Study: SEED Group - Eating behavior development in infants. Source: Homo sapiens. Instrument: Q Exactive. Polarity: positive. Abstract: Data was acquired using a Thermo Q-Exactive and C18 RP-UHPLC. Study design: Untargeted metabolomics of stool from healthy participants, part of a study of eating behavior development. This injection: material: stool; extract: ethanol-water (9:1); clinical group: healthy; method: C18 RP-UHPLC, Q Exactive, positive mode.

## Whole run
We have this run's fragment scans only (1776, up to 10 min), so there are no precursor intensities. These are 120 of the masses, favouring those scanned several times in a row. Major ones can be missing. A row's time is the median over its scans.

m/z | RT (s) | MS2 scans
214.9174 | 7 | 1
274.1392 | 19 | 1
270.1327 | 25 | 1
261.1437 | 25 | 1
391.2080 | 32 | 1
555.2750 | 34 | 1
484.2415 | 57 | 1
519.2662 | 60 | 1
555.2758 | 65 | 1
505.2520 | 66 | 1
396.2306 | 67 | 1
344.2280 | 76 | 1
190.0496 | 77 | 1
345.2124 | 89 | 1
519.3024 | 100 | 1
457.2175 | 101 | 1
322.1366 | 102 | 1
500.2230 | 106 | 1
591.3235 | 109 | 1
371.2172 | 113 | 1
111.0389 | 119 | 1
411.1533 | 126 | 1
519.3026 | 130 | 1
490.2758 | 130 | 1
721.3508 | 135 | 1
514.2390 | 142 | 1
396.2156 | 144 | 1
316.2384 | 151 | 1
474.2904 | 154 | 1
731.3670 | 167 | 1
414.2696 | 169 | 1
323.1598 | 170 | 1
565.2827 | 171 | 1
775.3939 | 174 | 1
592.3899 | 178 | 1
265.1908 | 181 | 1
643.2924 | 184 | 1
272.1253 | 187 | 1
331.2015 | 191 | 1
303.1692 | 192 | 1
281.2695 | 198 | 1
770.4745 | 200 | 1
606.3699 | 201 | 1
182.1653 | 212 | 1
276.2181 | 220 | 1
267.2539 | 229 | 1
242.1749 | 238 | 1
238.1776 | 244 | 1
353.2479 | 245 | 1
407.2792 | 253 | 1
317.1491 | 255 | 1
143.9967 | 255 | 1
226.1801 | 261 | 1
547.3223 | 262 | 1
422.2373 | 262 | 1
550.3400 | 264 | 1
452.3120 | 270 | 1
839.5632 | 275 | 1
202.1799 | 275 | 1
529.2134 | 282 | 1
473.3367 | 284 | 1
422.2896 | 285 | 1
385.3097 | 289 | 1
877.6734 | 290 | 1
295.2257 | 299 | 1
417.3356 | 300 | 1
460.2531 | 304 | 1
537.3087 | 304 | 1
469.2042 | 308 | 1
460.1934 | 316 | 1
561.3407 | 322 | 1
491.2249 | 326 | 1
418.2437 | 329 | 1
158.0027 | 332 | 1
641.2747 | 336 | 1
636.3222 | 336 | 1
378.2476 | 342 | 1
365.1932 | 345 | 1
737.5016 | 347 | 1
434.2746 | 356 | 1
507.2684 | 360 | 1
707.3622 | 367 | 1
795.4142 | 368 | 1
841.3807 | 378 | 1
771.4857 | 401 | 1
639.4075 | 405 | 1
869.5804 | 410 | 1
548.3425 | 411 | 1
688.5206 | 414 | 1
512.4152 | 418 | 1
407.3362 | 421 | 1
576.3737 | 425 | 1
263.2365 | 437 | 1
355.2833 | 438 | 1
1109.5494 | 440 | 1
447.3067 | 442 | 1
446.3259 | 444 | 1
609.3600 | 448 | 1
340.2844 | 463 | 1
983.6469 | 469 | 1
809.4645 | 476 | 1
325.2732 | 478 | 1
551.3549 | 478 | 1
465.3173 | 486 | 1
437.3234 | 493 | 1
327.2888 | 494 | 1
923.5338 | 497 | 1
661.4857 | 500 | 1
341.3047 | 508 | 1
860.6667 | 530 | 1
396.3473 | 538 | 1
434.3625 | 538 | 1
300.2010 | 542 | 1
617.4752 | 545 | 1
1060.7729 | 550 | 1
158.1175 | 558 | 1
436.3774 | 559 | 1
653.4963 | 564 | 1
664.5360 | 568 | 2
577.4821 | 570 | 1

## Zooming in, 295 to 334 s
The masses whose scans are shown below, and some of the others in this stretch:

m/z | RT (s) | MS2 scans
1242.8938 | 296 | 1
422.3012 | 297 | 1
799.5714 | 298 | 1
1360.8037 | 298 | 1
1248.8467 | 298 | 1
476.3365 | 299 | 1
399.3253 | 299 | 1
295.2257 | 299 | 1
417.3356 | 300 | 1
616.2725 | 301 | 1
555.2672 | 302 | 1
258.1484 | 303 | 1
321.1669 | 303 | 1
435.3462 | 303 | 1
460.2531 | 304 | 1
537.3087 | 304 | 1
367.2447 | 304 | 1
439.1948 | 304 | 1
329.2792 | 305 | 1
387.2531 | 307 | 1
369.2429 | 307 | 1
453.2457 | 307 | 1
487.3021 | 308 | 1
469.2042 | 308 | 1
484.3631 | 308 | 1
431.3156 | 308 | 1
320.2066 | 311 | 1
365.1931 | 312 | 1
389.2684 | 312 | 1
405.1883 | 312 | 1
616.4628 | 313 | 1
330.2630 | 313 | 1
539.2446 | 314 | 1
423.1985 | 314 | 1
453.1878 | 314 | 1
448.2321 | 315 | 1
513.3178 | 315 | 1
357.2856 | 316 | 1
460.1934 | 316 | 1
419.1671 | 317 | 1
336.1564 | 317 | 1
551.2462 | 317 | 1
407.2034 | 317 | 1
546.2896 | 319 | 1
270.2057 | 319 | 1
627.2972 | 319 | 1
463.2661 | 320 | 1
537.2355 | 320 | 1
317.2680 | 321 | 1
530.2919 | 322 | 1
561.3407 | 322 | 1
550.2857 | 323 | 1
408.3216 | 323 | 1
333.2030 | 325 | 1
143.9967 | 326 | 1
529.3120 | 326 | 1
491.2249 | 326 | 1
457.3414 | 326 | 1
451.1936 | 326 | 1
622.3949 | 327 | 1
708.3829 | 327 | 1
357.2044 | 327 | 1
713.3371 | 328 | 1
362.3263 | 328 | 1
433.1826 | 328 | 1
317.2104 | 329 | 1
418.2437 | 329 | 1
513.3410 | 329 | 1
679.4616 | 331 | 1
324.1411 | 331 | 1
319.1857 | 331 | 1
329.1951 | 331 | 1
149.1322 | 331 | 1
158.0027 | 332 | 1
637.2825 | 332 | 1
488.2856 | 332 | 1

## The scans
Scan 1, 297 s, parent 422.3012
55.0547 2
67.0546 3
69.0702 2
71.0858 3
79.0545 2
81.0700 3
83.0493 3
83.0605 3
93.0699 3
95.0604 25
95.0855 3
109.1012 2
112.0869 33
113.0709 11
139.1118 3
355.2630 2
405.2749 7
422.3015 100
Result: The ion is C23H40N3O4+.
Peaks: 422.3015: precursor | 405.2749: C23H37N2O4+ | 139.1118: C9H15O+ | 113.0709: C5H9N2O+ | 112.0869: C5H10N3+ | 109.1012: C8H13+ | 95.0855: C7H11+ | 95.0604: C5H7N2+ | 93.0699: C7H9+ | 83.0605: C4H7N2+ | 83.0493: C5H7O+ | 81.0700: C6H9+ | 79.0545: C6H7+ | 71.0858: C5H11+ | 69.0702: C5H9+ | 67.0546: C5H7+ | 55.0547: C4H7+

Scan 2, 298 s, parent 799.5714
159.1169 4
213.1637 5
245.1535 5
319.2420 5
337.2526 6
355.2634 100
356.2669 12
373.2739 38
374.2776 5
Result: The ion is C48H79O9+. This ion alone may not settle the call.
Peaks: 373.2739: C24H37O3+ | 355.2634: C24H35O2+ | 337.2526: C24H33O+ | 319.2420: C24H31+ | 245.1535: C16H21O2+ | 213.1637: C16H21+ | 159.1169: C12H15+

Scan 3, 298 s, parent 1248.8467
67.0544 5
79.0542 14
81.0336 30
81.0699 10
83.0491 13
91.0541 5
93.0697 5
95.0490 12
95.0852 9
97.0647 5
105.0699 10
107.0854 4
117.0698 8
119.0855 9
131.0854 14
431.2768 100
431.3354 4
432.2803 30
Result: By mass alone: 131.0854 C10H11+, 119.0855 C9H11+, 117.0698 C9H9+, 105.0699 C8H9+, 95.0852 C7H11+, 93.0697 C7H9+, 83.0491 C5H7O+, 81.0699 C6H9+, 81.0336 C5H5O+, 79.0542 C6H7+, 67.0544 C5H7+. Formula: undetermined. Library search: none.

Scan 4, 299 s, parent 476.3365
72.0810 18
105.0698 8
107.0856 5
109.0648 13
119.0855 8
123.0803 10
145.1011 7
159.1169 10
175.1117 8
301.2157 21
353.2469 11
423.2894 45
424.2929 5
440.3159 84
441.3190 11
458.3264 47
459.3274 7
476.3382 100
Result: The ion is C28H46NO5+.
Peaks: 476.3382: precursor | 458.3264: C28H44NO4+ | 440.3159: C28H42NO3+ | 423.2894: C28H39O3+ | 301.2157: C20H29O2+ | 175.1117: C12H15O+ | 159.1169: C12H15+ | 145.1011: C11H13+ | 123.0803: C8H11O+ | 119.0855: C9H11+ | 109.0648: C7H9O+ | 107.0856: C8H11+ | 105.0698: C8H9+ | 72.0810: C4H10N+

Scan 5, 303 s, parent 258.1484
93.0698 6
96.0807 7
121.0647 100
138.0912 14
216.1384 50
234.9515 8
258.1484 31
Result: The ion is C16H20NO2+.
Peaks: 258.1484: precursor | 216.1384: C14H18NO+ | 138.0912: C8H12NO+ | 121.0647: C8H9O+ | 96.0807: C6H10N+ | 93.0698: C7H9+

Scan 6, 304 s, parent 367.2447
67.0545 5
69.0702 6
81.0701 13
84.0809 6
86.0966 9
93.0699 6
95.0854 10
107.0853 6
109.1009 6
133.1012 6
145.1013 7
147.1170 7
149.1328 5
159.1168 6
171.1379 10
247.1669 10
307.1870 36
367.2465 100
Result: By mass alone: 159.1168 C12H15+, 149.1328 C11H17+, 147.1170 C11H15+, 145.1013 C11H13+, 133.1012 C10H13+, 109.1009 C8H13+, 107.0853 C8H11+, 95.0854 C7H11+, 93.0699 C7H9+, 86.0966 C5H12N+, 84.0809 C5H10N+, 81.0701 C6H9+, 69.0702 C5H9+, 67.0545 C5H7+. Often a marker: 86.0966 (leucine or isoleucine immonium), 84.0809 (lysine or pipecolate immonium); isomers are possible. Formula: undetermined. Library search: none.

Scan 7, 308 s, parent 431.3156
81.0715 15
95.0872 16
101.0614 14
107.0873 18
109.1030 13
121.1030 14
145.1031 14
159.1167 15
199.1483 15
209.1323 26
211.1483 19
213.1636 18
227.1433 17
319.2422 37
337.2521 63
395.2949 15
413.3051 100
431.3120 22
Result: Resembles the [M+H-2H2O]+ spectrum of cholic acid (CC(CCC(=O)O)C1CCC2C3C(O)CC4CC(O)CCC4(C)C3CC(O)C12C, m/z 373.2737); the precursor differs by +C3H6O. 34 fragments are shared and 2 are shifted. Ion formula C27H43O4+. The formula is firmer than the structure.
Peaks: 431.3120: precursor | 413.3051: C27H41O3+ | 395.2949: C27H39O2+ | 337.2521: C24H33O+ | 319.2422: C24H31+ | 227.1433: C16H19O+ | 213.1636: C16H21+ | 211.1483: C16H19+ | 209.1323: C16H17+ | 199.1483: C15H19+ | 159.1167: C12H15+

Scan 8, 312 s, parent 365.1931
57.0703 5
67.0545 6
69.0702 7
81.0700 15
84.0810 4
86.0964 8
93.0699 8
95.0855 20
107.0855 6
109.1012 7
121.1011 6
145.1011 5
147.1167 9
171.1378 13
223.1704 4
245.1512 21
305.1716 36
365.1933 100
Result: Losses from the precursor: C2H4O2 to 305.1716. By mass alone: 147.1167 C11H15+, 145.1011 C11H13+, 121.1011 C9H13+, 109.1012 C8H13+, 107.0855 C8H11+, 95.0855 C7H11+, 93.0699 C7H9+, 86.0964 C5H12N+, 84.0810 C5H10N+, 81.0700 C6H9+, 69.0702 C5H9+, 67.0545 C5H7+, 57.0703 C4H9+. Often a marker: 86.0964 (leucine or isoleucine immonium); isomers are possible. Formula: undetermined. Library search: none.

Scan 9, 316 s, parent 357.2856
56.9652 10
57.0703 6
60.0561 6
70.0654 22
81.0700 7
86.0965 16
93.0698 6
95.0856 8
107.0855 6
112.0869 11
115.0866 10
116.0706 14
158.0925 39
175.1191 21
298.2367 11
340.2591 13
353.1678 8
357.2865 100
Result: C18H36N4O3, [M+H]+: Arg-C12:0 or an isomer (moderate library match). N(CCCC(NC(=O)CCCCCCCCCCC)C(=O)O)C(=N)N Branching and double-bond position are not determined by this spectrum. Compound class: Organic acids and derivatives > Carboxylic acids and derivatives.
Peaks: 357.2865: precursor | 340.2591: C18H34N3O3+ | 298.2367: C17H32NO3+ | 175.1191: C6H15N4O2+ | 158.0925: C6H12N3O2+ | 116.0706: C5H10NO2+ | 115.0866: C5H11N2O+ | 112.0869: C5H10N3+ | 107.0855: C8H11+ | 95.0856: C7H11+ | 93.0698: C7H9+ | 81.0700: C6H9+ | 70.0654: C4H8N+ | 57.0703: C4H9+

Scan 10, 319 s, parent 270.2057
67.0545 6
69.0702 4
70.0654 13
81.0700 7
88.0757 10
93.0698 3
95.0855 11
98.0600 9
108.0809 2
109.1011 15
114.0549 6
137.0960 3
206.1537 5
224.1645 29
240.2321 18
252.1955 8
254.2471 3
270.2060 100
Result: Ion C15H28NO3+, likely [M+H]+ of C15H27NO3; structure open.
Peaks: 270.2060: precursor | 252.1955: C15H26NO2+ | 224.1645: C13H22NO2+ | 206.1537: C13H20NO+ | 137.0960: C9H13O+ | 114.0549: C5H8NO2+ | 109.1011: C8H13+ | 108.0809: C7H10N+ | 98.0600: C5H8NO+ | 95.0855: C7H11+ | 93.0698: C7H9+ | 88.0757: C4H10NO+ | 81.0700: C6H9+ | 70.0654: C4H8N+ | 69.0702: C5H9+ | 67.0545: C5H7+

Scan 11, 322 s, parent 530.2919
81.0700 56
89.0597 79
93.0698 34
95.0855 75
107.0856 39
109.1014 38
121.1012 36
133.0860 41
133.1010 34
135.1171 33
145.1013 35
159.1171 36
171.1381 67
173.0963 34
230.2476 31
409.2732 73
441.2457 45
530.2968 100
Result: By mass alone: 171.1381 C10H19O2+, 159.1171 C12H15+, 145.1013 C11H13+, 135.1171 C10H15+, 133.1010 C10H13+, 133.0860 C6H13O3+, 121.1012 C9H13+, 109.1014 C8H13+, 107.0856 C8H11+, 95.0855 C7H11+, 93.0698 C7H9+, 89.0597 C4H9O2+, 81.0700 C6H9+. Often a marker: 133.0860 (polyethylene glycol unit), 89.0597 (polyethylene glycol unit); isomers are possible. Formula: undetermined. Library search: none.

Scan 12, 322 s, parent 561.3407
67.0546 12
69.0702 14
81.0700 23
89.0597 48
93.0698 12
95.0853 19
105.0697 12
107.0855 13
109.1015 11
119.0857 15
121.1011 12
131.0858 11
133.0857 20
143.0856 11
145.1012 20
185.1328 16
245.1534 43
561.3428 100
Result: Level 4: C32H49O8+.
Peaks: 561.3428: precursor | 245.1534: C16H21O2+ | 185.1328: C14H17+ | 145.1012: C11H13+ | 143.0856: C11H11+ | 131.0858: C10H11+ | 121.1011: C9H13+ | 119.0857: C9H11+ | 109.1015: C8H13+ | 107.0855: C8H11+ | 105.0697: C8H9+ | 95.0853: C7H11+ | 93.0698: C7H9+ | 81.0700: C6H9+ | 69.0702: C5H9+ | 67.0546: C5H7+

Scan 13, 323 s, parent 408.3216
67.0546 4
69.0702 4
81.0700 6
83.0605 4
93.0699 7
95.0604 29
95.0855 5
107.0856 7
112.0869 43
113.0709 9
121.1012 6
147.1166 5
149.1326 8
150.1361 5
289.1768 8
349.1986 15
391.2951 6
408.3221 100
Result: Ion C23H42N3O3+, likely [M+H]+ of C23H41N3O3; structure open.
Ranked candidates for C23H41N3O3 [M+H]+: CCCCCCCCCCCCCCCCC(=O)NC(Cc1ncc[nH]1)C(=O)O 16% | 2-(heptadecanoylamino)-3-(1H-imidazol-5-yl)propanoic acid, CCCCCCCCCCCCCCCCC(=O)NC(Cc1cnc[nH]1)C(=O)O (in silico) 12% | something else 72%
Peaks: 408.3221: precursor | 391.2951: C23H39N2O3+ | 149.1326: C11H17+ | 147.1166: C11H15+ | 121.1012: C9H13+ | 113.0709: C5H9N2O+ | 112.0869: C5H10N3+ | 107.0856: C8H11+ | 95.0855: C7H11+ | 95.0604: C5H7N2+ | 93.0699: C7H9+ | 83.0605: C4H7N2+ | 81.0700: C6H9+ | 69.0702: C5H9+ | 67.0546: C5H7+

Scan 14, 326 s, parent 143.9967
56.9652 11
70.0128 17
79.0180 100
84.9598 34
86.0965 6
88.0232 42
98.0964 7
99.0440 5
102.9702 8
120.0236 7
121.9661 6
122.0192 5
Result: By mass alone: 79.0180 C5H3O+. Formula: undetermined. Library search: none.

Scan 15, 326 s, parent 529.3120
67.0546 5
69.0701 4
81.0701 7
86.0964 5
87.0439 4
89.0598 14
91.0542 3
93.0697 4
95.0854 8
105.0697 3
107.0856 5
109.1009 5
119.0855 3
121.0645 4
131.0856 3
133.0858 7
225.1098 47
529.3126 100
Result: By mass alone: 131.0856 C10H11+, 119.0855 C9H11+, 109.1009 C8H13+, 107.0856 C8H11+, 105.0697 C8H9+, 95.0854 C7H11+, 93.0697 C7H9+, 91.0542 C7H7+, 89.0598 C4H9O2+, 87.0439 C4H7O2+, 86.0964 C5H12N+, 81.0701 C6H9+, 69.0701 C5H9+, 67.0546 C5H7+. Often a marker: 89.0598 (polyethylene glycol unit); isomers are possible. Formula: undetermined. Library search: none.

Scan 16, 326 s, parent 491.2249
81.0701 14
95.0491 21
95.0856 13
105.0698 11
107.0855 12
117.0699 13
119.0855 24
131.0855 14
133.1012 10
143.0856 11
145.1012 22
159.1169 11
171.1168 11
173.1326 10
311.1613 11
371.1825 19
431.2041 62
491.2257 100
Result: Ion C24H36NaO9+, likely [M+Na]+ of C24H36O9; structure open.
Peaks: 491.2257: precursor | 431.2041: C22H32NaO7+ | 371.1825: C20H28NaO5+ | 311.1613: C18H24NaO3+ | 173.1326: C13H17+ | 171.1168: C13H15+ | 159.1169: C12H15+ | 145.1012: C11H13+ | 143.0856: C11H11+ | 133.1012: C10H13+ | 131.0855: C10H11+ | 119.0855: C9H11+ | 117.0699: C9H9+ | 107.0855: C8H11+ | 105.0698: C8H9+ | 95.0856: C7H11+ | 95.0491: C6H7O+ | 81.0701: C6H9+

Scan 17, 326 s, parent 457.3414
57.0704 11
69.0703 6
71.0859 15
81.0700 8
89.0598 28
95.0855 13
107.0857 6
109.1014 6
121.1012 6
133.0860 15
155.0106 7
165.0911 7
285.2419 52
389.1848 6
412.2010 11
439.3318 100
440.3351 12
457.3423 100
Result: Ion C28H45N2O3+, likely [M+H]+ of C28H44N2O3; structure open.
Ranked candidates for C28H44N2O3 [M+H]+: CC(C)Oc1cnn(CC(=O)C2CCC3C4CCC5CC(C)(O)CCC5(C)C4CCC23C)c1 39% | COCC1(O)CCC2(C)C(CCC3(C)C2CCC2(C)C(C(=O)Cn4cc(C)cn4)CCC23)C1 10% | CCc1cnn(CC(=O)C2CCC3C4CCC5CC(C)(O)CCC5(COC)C4CCC23C)c1 7% | COCCC12CCC(C)(O)CC1CCC1C3CCC(C(=O)Cn4cc(C)cn4)C3(C)CCC12 5% | CCc1cnn(CC(=O)C2CCC3C4CCC5CC(O)(COC)CCC5(C)C4CCC23C)c1 5% | something else 34%
Peaks: 457.3423: precursor | 439.3318: C28H43N2O2+ | 285.2419: C17H33O3+ | 165.0911: C10H13O2+ | 121.1012: C9H13+ | 109.1014: C8H13+ | 107.0857: C8H11+ | 95.0855: C7H11+ | 81.0700: C6H9+ | 71.0859: C5H11+ | 69.0703: C5H9+ | 57.0704: C4H9+

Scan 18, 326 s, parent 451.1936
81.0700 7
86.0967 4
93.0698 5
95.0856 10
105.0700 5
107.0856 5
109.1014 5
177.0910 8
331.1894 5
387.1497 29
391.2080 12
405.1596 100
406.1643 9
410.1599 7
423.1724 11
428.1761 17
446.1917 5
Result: Ion formula probably C21H32NaO9+. This ion alone may not settle the call. Much of the strong signal is not assigned to this ion.

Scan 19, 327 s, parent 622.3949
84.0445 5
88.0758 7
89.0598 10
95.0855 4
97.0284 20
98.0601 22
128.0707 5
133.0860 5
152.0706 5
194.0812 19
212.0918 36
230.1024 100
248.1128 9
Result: Ranked ion formulas (unconfirmed): C34H56NO9+ 0.67. If C34H56NO9+: fragment formulas: 248.1128 C10H18NO6+, 230.1024 C10H16NO5+, 212.0918 C10H14NO4+, 194.0812 C10H12NO3+, 152.0706 C8H10NO2+, 97.0284 C5H5O2+, 95.0855 C7H11+. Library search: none.

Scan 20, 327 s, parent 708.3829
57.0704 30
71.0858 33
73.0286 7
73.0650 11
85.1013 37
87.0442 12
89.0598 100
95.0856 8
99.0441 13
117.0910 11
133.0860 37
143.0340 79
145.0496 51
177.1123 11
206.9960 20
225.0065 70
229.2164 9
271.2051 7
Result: By mass alone: 133.0860 C6H13O3+, 117.0910 C6H13O2+, 99.0441 C5H7O2+, 95.0856 C7H11+, 89.0598 C4H9O2+, 87.0442 C4H7O2+, 85.1013 C6H13+, 73.0650 C4H9O+, 73.0286 C3H5O2+, 71.0858 C5H11+, 57.0704 C4H9+. Often a marker: 133.0860 (polyethylene glycol unit), 89.0598 (polyethylene glycol unit); isomers are possible. Formula: undetermined. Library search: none.

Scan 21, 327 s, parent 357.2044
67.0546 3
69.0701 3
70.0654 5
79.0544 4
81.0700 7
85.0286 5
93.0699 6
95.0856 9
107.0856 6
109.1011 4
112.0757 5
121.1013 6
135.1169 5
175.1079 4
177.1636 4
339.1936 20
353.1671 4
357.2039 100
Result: Losses from the precursor: H2O to 339.1936. By mass alone: 135.1169 C10H15+, 121.1013 C9H13+, 112.0757 C6H10NO+, 109.1011 C8H13+, 107.0856 C8H11+, 95.0856 C7H11+, 93.0699 C7H9+, 85.0286 C4H5O2+, 81.0700 C6H9+, 79.0544 C6H7+, 70.0654 C4H8N+, 69.0701 C5H9+, 67.0546 C5H7+. Often a marker: 70.0654 (proline immonium); isomers are possible. Formula: undetermined. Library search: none.

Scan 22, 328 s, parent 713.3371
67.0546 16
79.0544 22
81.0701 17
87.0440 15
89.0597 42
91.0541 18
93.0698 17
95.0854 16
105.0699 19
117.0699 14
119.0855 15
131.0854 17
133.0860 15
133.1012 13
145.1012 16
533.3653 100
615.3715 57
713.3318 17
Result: Ranked ion formulas (unconfirmed): C36H57O10S2+ 0.50. If right, neutral C36H56O10S2, [M+H]+. If C36H57O10S2+: assigned ions: 615.3715 C36H55O6S+, 145.1012 C11H13+, 133.1012 C10H13+, 131.0854 C10H11+, 119.0855 C9H11+, 117.0699 C9H9+, 105.0699 C8H9+, 95.0854 C7H11+, 93.0698 C7H9+, 91.0541 C7H7+, 87.0440 C4H7O2+, 81.0701 C6H9+, 79.0544 C6H7+, 67.0546 C5H7+. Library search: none.

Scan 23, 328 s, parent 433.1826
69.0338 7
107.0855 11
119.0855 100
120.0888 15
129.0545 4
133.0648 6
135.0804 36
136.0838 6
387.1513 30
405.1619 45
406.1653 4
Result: By mass alone: 135.0804 C9H11O+, 119.0855 C9H11+, 107.0855 C8H11+, 69.0338 C4H5O+. Formula: undetermined. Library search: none.

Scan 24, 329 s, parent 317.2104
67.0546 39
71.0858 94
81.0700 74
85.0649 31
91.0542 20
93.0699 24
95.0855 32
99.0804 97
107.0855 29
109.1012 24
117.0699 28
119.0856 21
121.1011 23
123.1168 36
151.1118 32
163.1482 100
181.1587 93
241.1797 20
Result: The ion is C20H29O3+.
Peaks: 241.1797: C14H25O3+ | 181.1587: C12H21O+ | 163.1482: C12H19+ | 151.1118: C10H15O+ | 123.1168: C9H15+ | 121.1011: C9H13+ | 119.0856: C9H11+ | 117.0699: C9H9+ | 109.1012: C8H13+ | 107.0855: C8H11+ | 99.0804: C6H11O+ | 95.0855: C7H11+ | 93.0699: C7H9+ | 91.0542: C7H7+ | 85.0649: C5H9O+ | 81.0700: C6H9+ | 71.0858: C5H11+ | 67.0546: C5H7+

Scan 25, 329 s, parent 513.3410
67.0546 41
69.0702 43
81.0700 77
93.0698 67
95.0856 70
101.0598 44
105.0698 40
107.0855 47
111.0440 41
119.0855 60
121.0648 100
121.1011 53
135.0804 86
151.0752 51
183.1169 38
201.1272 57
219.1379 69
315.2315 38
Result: Ion C28H49O8+, likely [M+H]+ of C28H48O8; structure open. A better scan would help confirm this.
Peaks: 219.1379: C14H19O2+ | 201.1272: C14H17O+ | 183.1169: C14H15+ | 151.0752: C9H11O2+ | 135.0804: C9H11O+ | 121.1011: C9H13+ | 121.0648: C8H9O+ | 119.0855: C9H11+ | 111.0440: C6H7O2+ | 107.0855: C8H11+ | 105.0698: C8H9+ | 101.0598: C5H9O2+ | 95.0856: C7H11+ | 93.0698: C7H9+ | 81.0700: C6H9+ | 69.0702: C5H9+ | 67.0546: C5H7+

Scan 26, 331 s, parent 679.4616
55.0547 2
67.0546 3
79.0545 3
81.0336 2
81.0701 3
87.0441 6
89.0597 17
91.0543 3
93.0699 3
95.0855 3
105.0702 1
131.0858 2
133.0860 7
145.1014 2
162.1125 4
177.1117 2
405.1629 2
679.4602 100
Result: [M+Na]+ of C33H68O12; best candidate, uncertain: PPG (11), CC(O)COC(C)COC(C)COC(C)COC(C)COC(C)COC(C)COC(C)COC(C)COC(C)COC(C)CO. This ion alone may not settle the call.
Peaks: 679.4602: precursor | 177.1117: C8H17O4+ | 145.1014: C11H13+ | 133.0860: C6H13O3+ | 131.0858: C10H11+ | 105.0702: C8H9+ | 95.0855: C7H11+ | 93.0699: C7H9+ | 91.0543: C7H7+ | 89.0597: C4H9O2+ | 87.0441: C4H7O2+ | 81.0701: C6H9+ | 81.0336: C5H5O+ | 79.0545: C6H7+ | 67.0546: C5H7+ | 55.0547: C4H7+

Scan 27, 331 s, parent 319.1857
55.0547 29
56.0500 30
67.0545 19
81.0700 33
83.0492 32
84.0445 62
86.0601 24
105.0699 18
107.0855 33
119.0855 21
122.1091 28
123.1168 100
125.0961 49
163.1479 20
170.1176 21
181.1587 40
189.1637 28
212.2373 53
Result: Ion C14H27N2O6+, likely [M+NH4]+ of C14H23NO6; structure open. Likely class: Fatty Acyls. This ion alone may not settle the call.
Peaks: 181.1587: C12H21O+ | 170.1176: C9H16NO2+ | 163.1479: C12H19+ | 125.0961: C8H13O+ | 123.1168: C9H15+ | 119.0855: C9H11+ | 107.0855: C8H11+ | 105.0699: C8H9+ | 86.0601: C4H8NO+ | 84.0445: C4H6NO+ | 83.0492: C5H7O+ | 81.0700: C6H9+ | 67.0545: C5H7+ | 56.0500: C3H6N+ | 55.0547: C4H7+

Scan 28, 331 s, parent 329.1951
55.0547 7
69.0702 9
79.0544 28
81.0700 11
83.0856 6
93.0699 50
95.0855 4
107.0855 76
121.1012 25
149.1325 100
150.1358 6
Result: Ion C17H29O6+, likely [M+H]+ of C17H28O6; structure open.
Peaks: 149.1325: C11H17+ | 121.1012: C9H13+ | 107.0855: C8H11+ | 95.0855: C7H11+ | 93.0699: C7H9+ | 83.0856: C6H11+ | 81.0700: C6H9+ | 79.0544: C6H7+ | 69.0702: C5H9+ | 55.0547: C4H7+

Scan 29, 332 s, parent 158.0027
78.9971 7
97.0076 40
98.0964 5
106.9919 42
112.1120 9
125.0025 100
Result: Formula: undetermined. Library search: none.

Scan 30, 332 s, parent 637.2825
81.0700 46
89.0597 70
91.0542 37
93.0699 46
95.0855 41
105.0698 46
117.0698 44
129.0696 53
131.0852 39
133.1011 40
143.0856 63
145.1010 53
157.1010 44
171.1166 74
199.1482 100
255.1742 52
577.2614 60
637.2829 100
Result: Ion formula probably C30H46NaO13+.
Peaks: 637.2829: precursor | 577.2614: C28H42NaO11+ | 255.1742: C18H23O+ | 199.1482: C15H19+ | 171.1166: C13H15+ | 157.1010: C12H13+ | 145.1010: C11H13+ | 143.0856: C11H11+ | 133.1011: C10H13+ | 131.0852: C10H11+ | 129.0696: C10H9+ | 117.0698: C9H9+ | 105.0698: C8H9+ | 95.0855: C7H11+ | 93.0699: C7H9+ | 91.0542: C7H7+ | 89.0597: C4H9O2+ | 81.0700: C6H9+

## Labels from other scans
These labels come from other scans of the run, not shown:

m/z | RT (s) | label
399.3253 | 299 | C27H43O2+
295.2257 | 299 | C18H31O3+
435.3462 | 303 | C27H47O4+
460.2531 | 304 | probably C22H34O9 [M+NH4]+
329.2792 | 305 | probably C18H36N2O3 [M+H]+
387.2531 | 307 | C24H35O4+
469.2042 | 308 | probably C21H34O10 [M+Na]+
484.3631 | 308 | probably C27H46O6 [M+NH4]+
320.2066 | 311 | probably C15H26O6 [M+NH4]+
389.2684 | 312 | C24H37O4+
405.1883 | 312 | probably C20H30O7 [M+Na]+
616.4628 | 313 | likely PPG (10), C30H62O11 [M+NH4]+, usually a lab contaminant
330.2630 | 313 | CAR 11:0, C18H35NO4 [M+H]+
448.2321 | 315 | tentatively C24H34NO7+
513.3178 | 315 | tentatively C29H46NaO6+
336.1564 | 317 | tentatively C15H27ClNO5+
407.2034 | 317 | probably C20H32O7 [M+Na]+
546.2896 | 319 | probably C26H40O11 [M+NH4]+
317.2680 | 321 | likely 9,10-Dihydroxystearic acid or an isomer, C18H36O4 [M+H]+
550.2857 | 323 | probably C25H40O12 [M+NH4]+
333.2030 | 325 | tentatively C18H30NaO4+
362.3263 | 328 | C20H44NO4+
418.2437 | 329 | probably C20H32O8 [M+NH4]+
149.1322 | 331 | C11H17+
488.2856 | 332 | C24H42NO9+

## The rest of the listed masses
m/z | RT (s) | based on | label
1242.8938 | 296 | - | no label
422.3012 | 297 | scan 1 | C23H40N3O4+
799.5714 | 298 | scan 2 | probably C48H79O9+
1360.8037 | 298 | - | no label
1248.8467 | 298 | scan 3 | no label
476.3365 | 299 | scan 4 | C28H46NO5+
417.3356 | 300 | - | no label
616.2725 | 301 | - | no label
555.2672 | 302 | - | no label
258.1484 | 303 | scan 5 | C16H20NO2+
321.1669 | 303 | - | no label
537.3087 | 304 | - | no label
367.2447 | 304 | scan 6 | no label
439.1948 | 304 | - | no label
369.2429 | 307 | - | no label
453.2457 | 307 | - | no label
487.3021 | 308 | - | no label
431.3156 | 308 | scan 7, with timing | probably [M+H-2H2O]+ of the molecule that gives 484.3631 (C27H46O6)
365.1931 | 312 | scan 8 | no label
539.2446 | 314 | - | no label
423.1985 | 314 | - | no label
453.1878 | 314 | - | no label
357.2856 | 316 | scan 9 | tentatively Arg-C12:0 or an isomer, C18H36N4O3 [M+H]+
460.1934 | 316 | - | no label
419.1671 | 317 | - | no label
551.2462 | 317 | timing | probably [M+Na]+ of the molecule that gives 546.2896 (C26H40O11)
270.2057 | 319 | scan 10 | probably C15H27NO3 [M+H]+
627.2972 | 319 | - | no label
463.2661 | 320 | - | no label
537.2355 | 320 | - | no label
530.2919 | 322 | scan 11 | no label
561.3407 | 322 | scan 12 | C32H49O8+
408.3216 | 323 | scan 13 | probably C23H41N3O3 [M+H]+
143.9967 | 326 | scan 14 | no label
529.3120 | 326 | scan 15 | no label
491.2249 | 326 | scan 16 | probably C24H36O9 [M+Na]+
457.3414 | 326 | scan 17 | probably C28H44N2O3 [M+H]+
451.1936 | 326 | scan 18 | tentatively C21H32NaO9+ (the spectrum may be mixed)
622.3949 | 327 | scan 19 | no label
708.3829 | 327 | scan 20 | no label
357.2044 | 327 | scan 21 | no label
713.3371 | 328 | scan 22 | no label
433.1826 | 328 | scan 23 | no label
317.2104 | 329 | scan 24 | C20H29O3+
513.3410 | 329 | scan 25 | probably C28H48O8 [M+H]+
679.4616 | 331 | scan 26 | tentatively PPG (11), C33H68O12 [M+Na]+, usually a lab contaminant
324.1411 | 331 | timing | probably [M+Na]+ of the molecule that gives 319.1857 (C14H23NO6)
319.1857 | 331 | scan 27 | probably C14H23NO6 [M+NH4]+
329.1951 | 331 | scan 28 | probably C17H28O6 [M+H]+
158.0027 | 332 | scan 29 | no label
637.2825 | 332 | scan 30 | tentatively C30H46NaO13+

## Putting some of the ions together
- At 308 s, 2 masses probably come from one molecule, C27H46O6: 484.3631 [M+NH4]+ and 431.3156 [M+H-2H2O]+.
- At 319 s, 2 masses probably come from one molecule, C26H40O11: 546.2896 [M+NH4]+ and 551.2462 [M+Na]+.
- At 331 s, 2 masses probably come from one molecule, C14H23NO6: 319.1857 [M+NH4]+ and 324.1411 [M+Na]+.